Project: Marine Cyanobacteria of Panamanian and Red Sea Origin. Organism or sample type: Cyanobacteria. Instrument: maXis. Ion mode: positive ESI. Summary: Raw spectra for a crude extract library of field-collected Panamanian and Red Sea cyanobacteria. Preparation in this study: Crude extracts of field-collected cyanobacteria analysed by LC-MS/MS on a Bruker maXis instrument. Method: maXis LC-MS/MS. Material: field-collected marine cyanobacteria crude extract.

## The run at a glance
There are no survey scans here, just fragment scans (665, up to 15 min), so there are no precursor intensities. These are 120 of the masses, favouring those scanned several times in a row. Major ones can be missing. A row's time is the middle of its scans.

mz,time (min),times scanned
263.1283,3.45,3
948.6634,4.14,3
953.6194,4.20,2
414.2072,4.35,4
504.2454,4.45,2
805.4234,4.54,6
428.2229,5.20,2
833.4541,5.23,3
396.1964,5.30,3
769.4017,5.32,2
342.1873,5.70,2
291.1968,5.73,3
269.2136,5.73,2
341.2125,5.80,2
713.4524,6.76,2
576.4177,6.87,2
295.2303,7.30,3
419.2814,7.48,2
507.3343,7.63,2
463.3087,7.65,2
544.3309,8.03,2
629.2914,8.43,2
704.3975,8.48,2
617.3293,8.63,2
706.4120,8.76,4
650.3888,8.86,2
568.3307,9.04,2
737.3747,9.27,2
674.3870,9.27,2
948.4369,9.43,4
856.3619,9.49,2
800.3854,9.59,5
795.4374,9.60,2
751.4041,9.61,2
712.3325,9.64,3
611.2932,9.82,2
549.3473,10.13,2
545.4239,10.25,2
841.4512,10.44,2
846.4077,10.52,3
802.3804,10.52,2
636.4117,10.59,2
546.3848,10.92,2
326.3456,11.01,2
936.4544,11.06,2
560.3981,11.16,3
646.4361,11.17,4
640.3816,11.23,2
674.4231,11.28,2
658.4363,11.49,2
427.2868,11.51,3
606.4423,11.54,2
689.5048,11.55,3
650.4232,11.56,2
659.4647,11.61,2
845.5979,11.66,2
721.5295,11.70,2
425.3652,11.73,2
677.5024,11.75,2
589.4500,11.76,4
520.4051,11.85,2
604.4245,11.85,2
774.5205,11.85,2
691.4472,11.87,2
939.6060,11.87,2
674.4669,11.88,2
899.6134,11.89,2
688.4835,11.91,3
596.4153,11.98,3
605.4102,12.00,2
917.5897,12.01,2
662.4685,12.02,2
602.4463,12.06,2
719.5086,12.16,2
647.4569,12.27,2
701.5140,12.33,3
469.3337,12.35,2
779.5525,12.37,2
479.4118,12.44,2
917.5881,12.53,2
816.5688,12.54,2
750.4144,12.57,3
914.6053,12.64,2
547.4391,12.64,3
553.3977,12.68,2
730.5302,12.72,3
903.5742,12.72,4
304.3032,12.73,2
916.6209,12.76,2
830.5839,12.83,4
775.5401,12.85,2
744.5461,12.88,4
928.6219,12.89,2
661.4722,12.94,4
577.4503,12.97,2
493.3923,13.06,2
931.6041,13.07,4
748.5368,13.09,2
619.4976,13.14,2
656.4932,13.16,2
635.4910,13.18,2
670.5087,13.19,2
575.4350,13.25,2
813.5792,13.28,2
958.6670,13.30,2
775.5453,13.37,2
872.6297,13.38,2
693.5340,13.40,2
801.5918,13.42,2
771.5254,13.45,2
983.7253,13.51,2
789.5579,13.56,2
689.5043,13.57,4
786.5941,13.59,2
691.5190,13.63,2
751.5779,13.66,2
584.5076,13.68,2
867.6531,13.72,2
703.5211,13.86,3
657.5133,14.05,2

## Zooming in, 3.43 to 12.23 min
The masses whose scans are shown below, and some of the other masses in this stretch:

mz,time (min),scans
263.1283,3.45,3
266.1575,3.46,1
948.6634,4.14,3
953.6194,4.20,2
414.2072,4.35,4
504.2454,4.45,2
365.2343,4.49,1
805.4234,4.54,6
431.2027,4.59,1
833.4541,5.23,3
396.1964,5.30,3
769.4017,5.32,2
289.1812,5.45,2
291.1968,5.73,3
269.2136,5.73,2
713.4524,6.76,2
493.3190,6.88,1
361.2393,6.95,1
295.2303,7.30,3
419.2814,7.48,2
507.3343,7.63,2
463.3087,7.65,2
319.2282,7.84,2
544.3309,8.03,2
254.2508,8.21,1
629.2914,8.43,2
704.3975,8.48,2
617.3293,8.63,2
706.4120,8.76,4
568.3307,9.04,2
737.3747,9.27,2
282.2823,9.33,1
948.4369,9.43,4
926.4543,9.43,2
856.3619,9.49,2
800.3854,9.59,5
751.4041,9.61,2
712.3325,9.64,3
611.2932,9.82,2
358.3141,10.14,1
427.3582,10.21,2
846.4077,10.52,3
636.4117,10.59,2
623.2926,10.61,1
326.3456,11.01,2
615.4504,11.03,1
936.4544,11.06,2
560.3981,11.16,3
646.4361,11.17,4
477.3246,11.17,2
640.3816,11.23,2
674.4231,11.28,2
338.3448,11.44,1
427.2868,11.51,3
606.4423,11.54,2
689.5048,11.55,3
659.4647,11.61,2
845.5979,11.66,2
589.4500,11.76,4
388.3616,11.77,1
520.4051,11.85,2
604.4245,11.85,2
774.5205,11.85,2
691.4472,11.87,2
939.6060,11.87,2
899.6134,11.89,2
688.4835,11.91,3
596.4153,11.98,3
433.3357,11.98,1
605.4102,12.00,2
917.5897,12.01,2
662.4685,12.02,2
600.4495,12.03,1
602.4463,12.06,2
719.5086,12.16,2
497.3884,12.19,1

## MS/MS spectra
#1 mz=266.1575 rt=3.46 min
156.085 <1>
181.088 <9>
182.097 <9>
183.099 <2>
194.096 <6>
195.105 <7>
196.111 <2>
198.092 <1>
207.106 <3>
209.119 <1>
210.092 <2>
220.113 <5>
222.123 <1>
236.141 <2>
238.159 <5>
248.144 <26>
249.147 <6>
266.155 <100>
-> Tentative composition C18H20NO+.

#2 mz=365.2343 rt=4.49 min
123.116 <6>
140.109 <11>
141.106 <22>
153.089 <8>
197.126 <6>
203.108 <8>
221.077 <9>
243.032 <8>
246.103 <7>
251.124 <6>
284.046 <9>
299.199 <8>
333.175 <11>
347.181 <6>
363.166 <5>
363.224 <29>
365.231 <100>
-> Tentative composition C21H33O5+. This scan alone may not settle the call.

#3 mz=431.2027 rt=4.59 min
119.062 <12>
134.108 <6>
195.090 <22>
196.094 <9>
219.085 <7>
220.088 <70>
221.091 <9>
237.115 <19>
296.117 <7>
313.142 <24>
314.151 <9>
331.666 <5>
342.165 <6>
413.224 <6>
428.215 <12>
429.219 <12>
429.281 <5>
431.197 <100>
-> Ion C27H23N6+, likely [M+H]+ of C27H22N6; structure open. This scan alone may not settle the call.
Chance of each structure for C27H22N6 [M+H]+:
  2-N,2-N,4-N,6-N-tetraphenyl-1,3,5-triazine-2,4,6-triamine, c1ccc(Nc2nc(Nc3ccccc3)nc(N(c3ccccc3)c3ccccc3)n2)cc1 (48%)
  not listed (52%)

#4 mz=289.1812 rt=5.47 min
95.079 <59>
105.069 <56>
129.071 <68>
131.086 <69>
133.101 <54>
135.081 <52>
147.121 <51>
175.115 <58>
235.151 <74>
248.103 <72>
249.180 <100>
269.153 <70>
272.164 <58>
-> Mass differences fit 3 H2O to 235.151. Tentative composition C18H25O3+. This scan alone may not settle the call.

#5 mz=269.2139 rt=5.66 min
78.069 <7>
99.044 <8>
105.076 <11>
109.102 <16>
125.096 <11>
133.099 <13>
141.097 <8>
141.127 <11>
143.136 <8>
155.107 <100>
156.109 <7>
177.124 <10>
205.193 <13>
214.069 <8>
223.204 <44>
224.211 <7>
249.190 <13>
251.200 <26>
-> Tentative composition C16H29O3+. This scan alone may not settle the call.

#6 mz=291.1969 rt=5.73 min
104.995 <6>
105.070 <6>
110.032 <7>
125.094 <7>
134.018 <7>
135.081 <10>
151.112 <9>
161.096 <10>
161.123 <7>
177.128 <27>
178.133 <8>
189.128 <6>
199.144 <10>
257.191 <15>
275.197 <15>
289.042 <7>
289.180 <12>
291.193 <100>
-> Tentative composition C18H27O3+.

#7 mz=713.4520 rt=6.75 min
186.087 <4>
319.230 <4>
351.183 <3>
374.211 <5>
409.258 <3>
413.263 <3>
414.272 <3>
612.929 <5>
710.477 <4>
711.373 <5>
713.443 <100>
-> Tentative composition C36H66NaO12+. Another ion of the same compound would help confirm this.

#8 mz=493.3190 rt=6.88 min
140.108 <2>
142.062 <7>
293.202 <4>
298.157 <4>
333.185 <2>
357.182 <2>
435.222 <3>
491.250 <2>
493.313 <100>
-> Tentative composition C26H46NaO7+. Another ion of the same compound would help confirm this.

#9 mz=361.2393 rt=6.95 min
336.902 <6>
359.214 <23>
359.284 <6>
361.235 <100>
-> Tentative composition C22H34NOS+. The selected precursor is its M+1 isotope peak.

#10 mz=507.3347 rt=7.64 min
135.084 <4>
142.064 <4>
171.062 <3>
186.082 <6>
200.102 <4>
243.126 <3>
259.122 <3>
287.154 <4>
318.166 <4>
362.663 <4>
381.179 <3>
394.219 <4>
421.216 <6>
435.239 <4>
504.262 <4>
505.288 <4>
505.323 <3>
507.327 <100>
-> Tentative composition C29H47O7+. This scan alone may not settle the call.

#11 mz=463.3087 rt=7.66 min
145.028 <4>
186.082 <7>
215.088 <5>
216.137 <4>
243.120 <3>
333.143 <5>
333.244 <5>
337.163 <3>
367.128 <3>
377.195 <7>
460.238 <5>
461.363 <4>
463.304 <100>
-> Tentative composition C27H43O6+. This scan alone may not settle the call.
Chance of each structure for C27H42O6 [M+H]+:
  C=CC(=C)CCC1(C)C(C)CC(OC)C23C(=CC(OC(=O)C(C)CC)CC12)C(OC)OC3O (12%)
  not listed (88%)

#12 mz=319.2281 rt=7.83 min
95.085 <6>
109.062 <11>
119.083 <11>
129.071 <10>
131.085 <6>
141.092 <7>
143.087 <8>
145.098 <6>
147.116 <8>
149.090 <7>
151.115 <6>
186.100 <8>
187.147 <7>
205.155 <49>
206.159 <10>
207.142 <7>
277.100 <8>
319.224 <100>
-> Tentative composition C20H31O3+. This scan alone may not settle the call.

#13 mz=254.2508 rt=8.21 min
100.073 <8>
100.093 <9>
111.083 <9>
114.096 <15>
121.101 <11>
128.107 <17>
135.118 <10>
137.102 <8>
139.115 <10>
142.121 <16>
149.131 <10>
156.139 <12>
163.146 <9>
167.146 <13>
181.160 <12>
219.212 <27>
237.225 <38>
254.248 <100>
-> Mass differences fit NH3 to 237.225, H2O + NH3 to 219.212. Tentative composition C16H32NO+.

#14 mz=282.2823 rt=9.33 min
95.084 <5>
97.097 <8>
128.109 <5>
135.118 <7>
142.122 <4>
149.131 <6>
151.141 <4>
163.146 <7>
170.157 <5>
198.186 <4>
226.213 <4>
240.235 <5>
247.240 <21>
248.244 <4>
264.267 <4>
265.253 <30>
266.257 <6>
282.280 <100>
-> Mass differences fit C3H6 to 240.235. Tentative composition C18H36NO+. This scan alone may not settle the call.

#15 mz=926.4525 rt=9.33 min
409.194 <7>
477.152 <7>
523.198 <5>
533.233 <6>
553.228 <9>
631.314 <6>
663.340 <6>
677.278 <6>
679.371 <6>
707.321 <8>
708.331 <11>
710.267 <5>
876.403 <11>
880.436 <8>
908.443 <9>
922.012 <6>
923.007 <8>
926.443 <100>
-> Mass differences fit H2O to 908.443. Tentatively Hoiamide A, CCCC(C)C(O)C(C)C1OC(=O)C(C(C)O)NC(=O)C(C(C)C)OC(=O)C(C)C(O)C(C(C)CC)NC(=O)C2(C)CSC(=N2)C2(C)CSC(=N2)c2csc(n2)CC(OC)C1C or a related isomer (C44H71N5O10S3, [M+H]+). This scan alone may not settle the call.
Chance of each structure for C44H71N5O10S3 [M+H]+:
  Hoiamide A, CCCC(C)C(O)C(C)C1OC(=O)C(C(C)O)NC(=O)C(C(C)C)OC(=O)C(C)C(O)C(C(C)CC)NC(=O)C2(C)CSC(=N2)C2(C)CSC(=N2)c2csc(n2)CC(OC)C1C (33%)
  not listed (67%)

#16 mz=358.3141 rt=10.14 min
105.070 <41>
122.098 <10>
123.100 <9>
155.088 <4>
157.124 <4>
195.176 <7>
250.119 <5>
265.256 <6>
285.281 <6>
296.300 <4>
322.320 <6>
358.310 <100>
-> Ion C24H40NO+, likely [M+H]+ of C24H39NO; structure open. This scan alone may not settle the call.
Chance of each structure for C24H41NO2 [M+H-H2O]+:
  9-hydroxy-N-(2-phenylethyl)hexadecanamide, CCCCCCCC(O)CCCCCCCC(=O)NCCc1ccccc1 (12%)
  not listed (88%)

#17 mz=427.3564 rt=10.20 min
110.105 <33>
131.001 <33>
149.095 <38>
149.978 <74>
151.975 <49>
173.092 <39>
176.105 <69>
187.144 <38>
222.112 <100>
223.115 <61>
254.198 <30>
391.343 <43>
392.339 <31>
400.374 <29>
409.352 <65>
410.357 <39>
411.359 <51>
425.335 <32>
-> Tentative composition C29H47O2+. This scan alone may not settle the call. Some main peaks are unassigned, so the spectrum may be mixed.

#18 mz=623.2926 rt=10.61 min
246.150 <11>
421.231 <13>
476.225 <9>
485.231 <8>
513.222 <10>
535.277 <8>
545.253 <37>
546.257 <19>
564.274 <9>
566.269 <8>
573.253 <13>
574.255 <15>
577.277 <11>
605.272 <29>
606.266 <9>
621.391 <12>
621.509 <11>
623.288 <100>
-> Mass differences fit NH3 to 606.266. Ion C36H39N4O6+, likely [M+H]+ of C36H38N4O6; structure open. This scan alone may not settle the call.

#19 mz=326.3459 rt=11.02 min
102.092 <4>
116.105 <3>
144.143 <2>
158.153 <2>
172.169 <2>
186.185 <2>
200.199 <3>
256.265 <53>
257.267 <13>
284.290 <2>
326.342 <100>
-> Ion C21H44NO+, likely [M+H]+ of C21H43NO; structure open. Class: Fatty Acyls.
Chance of each structure for C21H43NO [M+H]+:
  amylamine-C16:0, CCCCCCCCCCCCCCCC(=O)NCCCCC (16%)
  N-(3-methylbutyl)hexadecanamide, CCCCCCCCCCCCCCCC(=O)NCCC(C)C (10%)
  CCCCCCCCCCCCCCCC(=O)NCC(C)CC (in silico) (6%)
  not listed (68%)

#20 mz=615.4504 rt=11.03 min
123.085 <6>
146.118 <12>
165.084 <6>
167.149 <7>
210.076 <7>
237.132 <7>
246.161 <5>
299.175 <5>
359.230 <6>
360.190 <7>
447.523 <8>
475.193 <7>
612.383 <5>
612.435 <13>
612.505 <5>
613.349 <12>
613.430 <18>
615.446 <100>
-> Likely siloxane background ion. This scan alone may not settle the call.

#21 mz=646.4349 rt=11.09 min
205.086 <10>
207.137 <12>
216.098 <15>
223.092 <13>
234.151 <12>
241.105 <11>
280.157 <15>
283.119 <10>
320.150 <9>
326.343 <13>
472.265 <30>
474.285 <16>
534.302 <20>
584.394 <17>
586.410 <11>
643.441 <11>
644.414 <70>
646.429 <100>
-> Mass differences fit C2H4O2 to 586.410. Tentative composition C35H61NNaO8+. This scan alone may not settle the call.

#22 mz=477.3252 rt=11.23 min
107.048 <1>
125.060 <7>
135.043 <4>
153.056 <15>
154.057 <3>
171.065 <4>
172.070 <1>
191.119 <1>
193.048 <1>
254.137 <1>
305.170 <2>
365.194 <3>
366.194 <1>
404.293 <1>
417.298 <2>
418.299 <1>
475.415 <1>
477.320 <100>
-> Tentative composition C26H46NaO6+.

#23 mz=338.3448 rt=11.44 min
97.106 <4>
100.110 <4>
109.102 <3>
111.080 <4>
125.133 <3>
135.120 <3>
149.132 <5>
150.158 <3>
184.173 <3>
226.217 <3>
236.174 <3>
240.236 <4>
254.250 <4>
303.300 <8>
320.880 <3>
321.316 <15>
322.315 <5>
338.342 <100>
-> Mass differences fit NH3 to 321.316. A weak lead: FA 22:1 amide, C22H43NO, [M+H]+.

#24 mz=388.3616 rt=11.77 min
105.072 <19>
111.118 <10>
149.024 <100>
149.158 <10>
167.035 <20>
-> Tentative composition C26H46NO+. This scan alone may not settle the call. Some main peaks are unassigned, so the spectrum may be mixed.

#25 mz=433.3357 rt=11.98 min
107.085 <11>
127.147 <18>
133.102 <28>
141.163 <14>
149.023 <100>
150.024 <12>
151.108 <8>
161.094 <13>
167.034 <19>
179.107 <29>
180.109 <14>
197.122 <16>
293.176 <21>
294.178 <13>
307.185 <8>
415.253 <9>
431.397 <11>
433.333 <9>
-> Tentative composition C27H45O4+. This scan alone may not settle the call.

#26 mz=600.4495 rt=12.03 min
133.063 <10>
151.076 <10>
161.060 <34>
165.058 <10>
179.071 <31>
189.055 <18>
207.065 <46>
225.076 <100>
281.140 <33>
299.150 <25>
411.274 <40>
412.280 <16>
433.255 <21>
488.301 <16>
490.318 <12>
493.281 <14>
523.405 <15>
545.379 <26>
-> Tentative composition C33H62NO8+. Another ion of the same compound would help confirm this.

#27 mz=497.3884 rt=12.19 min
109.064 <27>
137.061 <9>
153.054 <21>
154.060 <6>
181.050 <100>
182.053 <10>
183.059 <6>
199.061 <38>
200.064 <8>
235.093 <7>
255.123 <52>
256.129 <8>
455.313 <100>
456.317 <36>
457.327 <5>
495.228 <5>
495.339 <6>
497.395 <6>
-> Ion C29H53O6+, likely [M+H]+ of C29H52O6; structure open. This scan alone may not settle the call.

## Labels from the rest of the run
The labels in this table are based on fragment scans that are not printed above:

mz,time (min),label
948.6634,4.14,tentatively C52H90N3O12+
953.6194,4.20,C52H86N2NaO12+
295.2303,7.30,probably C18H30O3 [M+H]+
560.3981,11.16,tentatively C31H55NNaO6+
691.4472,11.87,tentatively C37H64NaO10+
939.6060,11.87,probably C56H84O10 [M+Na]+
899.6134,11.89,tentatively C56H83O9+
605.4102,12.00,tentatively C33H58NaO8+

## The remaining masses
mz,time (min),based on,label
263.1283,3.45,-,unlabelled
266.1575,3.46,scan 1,tentatively C18H20NO+
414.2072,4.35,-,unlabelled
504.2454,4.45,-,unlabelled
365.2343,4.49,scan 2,tentatively C21H33O5+
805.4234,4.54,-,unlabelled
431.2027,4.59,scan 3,probably C27H22N6 [M+H]+
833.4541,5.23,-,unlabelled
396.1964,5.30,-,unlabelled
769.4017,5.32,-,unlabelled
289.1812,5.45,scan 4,tentatively C18H25O3+
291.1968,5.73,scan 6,tentatively C18H27O3+
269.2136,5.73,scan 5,tentatively C16H29O3+
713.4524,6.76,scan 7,tentatively C36H66NaO12+
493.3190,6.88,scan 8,tentatively C26H46NaO7+
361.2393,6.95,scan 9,perhaps an isotope peak of C22H34NOS+
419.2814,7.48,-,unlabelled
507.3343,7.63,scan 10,tentatively C29H47O7+
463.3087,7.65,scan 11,tentatively C27H43O6+
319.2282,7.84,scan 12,tentatively C20H31O3+
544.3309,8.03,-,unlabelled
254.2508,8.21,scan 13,tentatively C16H32NO+
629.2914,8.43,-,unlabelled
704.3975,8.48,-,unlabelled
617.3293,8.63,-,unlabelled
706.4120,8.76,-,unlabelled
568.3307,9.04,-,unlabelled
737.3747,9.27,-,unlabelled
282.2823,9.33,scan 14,tentatively C18H36NO+
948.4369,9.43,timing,probably [M+Na]+ of the molecule that gives 926.4543 (tentatively Hoiamide A or an isomer)
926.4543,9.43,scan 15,"tentatively Hoiamide A or an isomer, C44H71N5O10S3 [M+H]+"
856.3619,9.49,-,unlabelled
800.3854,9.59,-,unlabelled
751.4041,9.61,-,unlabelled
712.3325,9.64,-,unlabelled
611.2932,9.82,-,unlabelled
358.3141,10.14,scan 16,probably C24H39NO [M+H]+
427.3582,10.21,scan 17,tentatively C29H47O2+ (the spectrum may be mixed)
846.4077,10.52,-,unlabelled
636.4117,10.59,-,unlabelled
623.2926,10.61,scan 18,probably C36H38N4O6 [M+H]+
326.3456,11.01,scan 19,probably C21H43NO [M+H]+
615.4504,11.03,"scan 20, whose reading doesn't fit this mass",unlabelled
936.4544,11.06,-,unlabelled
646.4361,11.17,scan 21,tentatively C35H61NNaO8+
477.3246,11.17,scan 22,tentatively C26H46NaO6+
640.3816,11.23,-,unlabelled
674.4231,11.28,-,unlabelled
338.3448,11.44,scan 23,"tentatively FA 22:1 amide, C22H43NO [M+H]+, usually a lab contaminant"
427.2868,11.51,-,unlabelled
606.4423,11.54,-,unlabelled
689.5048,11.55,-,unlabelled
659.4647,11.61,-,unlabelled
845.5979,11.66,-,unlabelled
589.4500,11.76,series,"likely an ethoxylated polymer, one of a series 44.026 Da apart in neutral mass"
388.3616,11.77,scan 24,tentatively C26H46NO+ (the spectrum may be mixed)
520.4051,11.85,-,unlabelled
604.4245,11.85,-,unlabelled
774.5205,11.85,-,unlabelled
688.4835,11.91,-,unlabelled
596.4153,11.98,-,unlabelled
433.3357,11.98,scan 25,tentatively C27H45O4+
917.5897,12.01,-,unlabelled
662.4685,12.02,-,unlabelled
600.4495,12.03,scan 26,tentatively C33H62NO8+
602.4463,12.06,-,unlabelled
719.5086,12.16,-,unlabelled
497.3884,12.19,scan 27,probably C29H52O6 [M+H]+

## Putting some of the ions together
- At 9.43 min, 2 masses probably come from one molecule, tentatively Hoiamide A or an isomer (C44H71N5O10S3): 926.4543 [M+H]+ and 948.4369 [M+Na]+.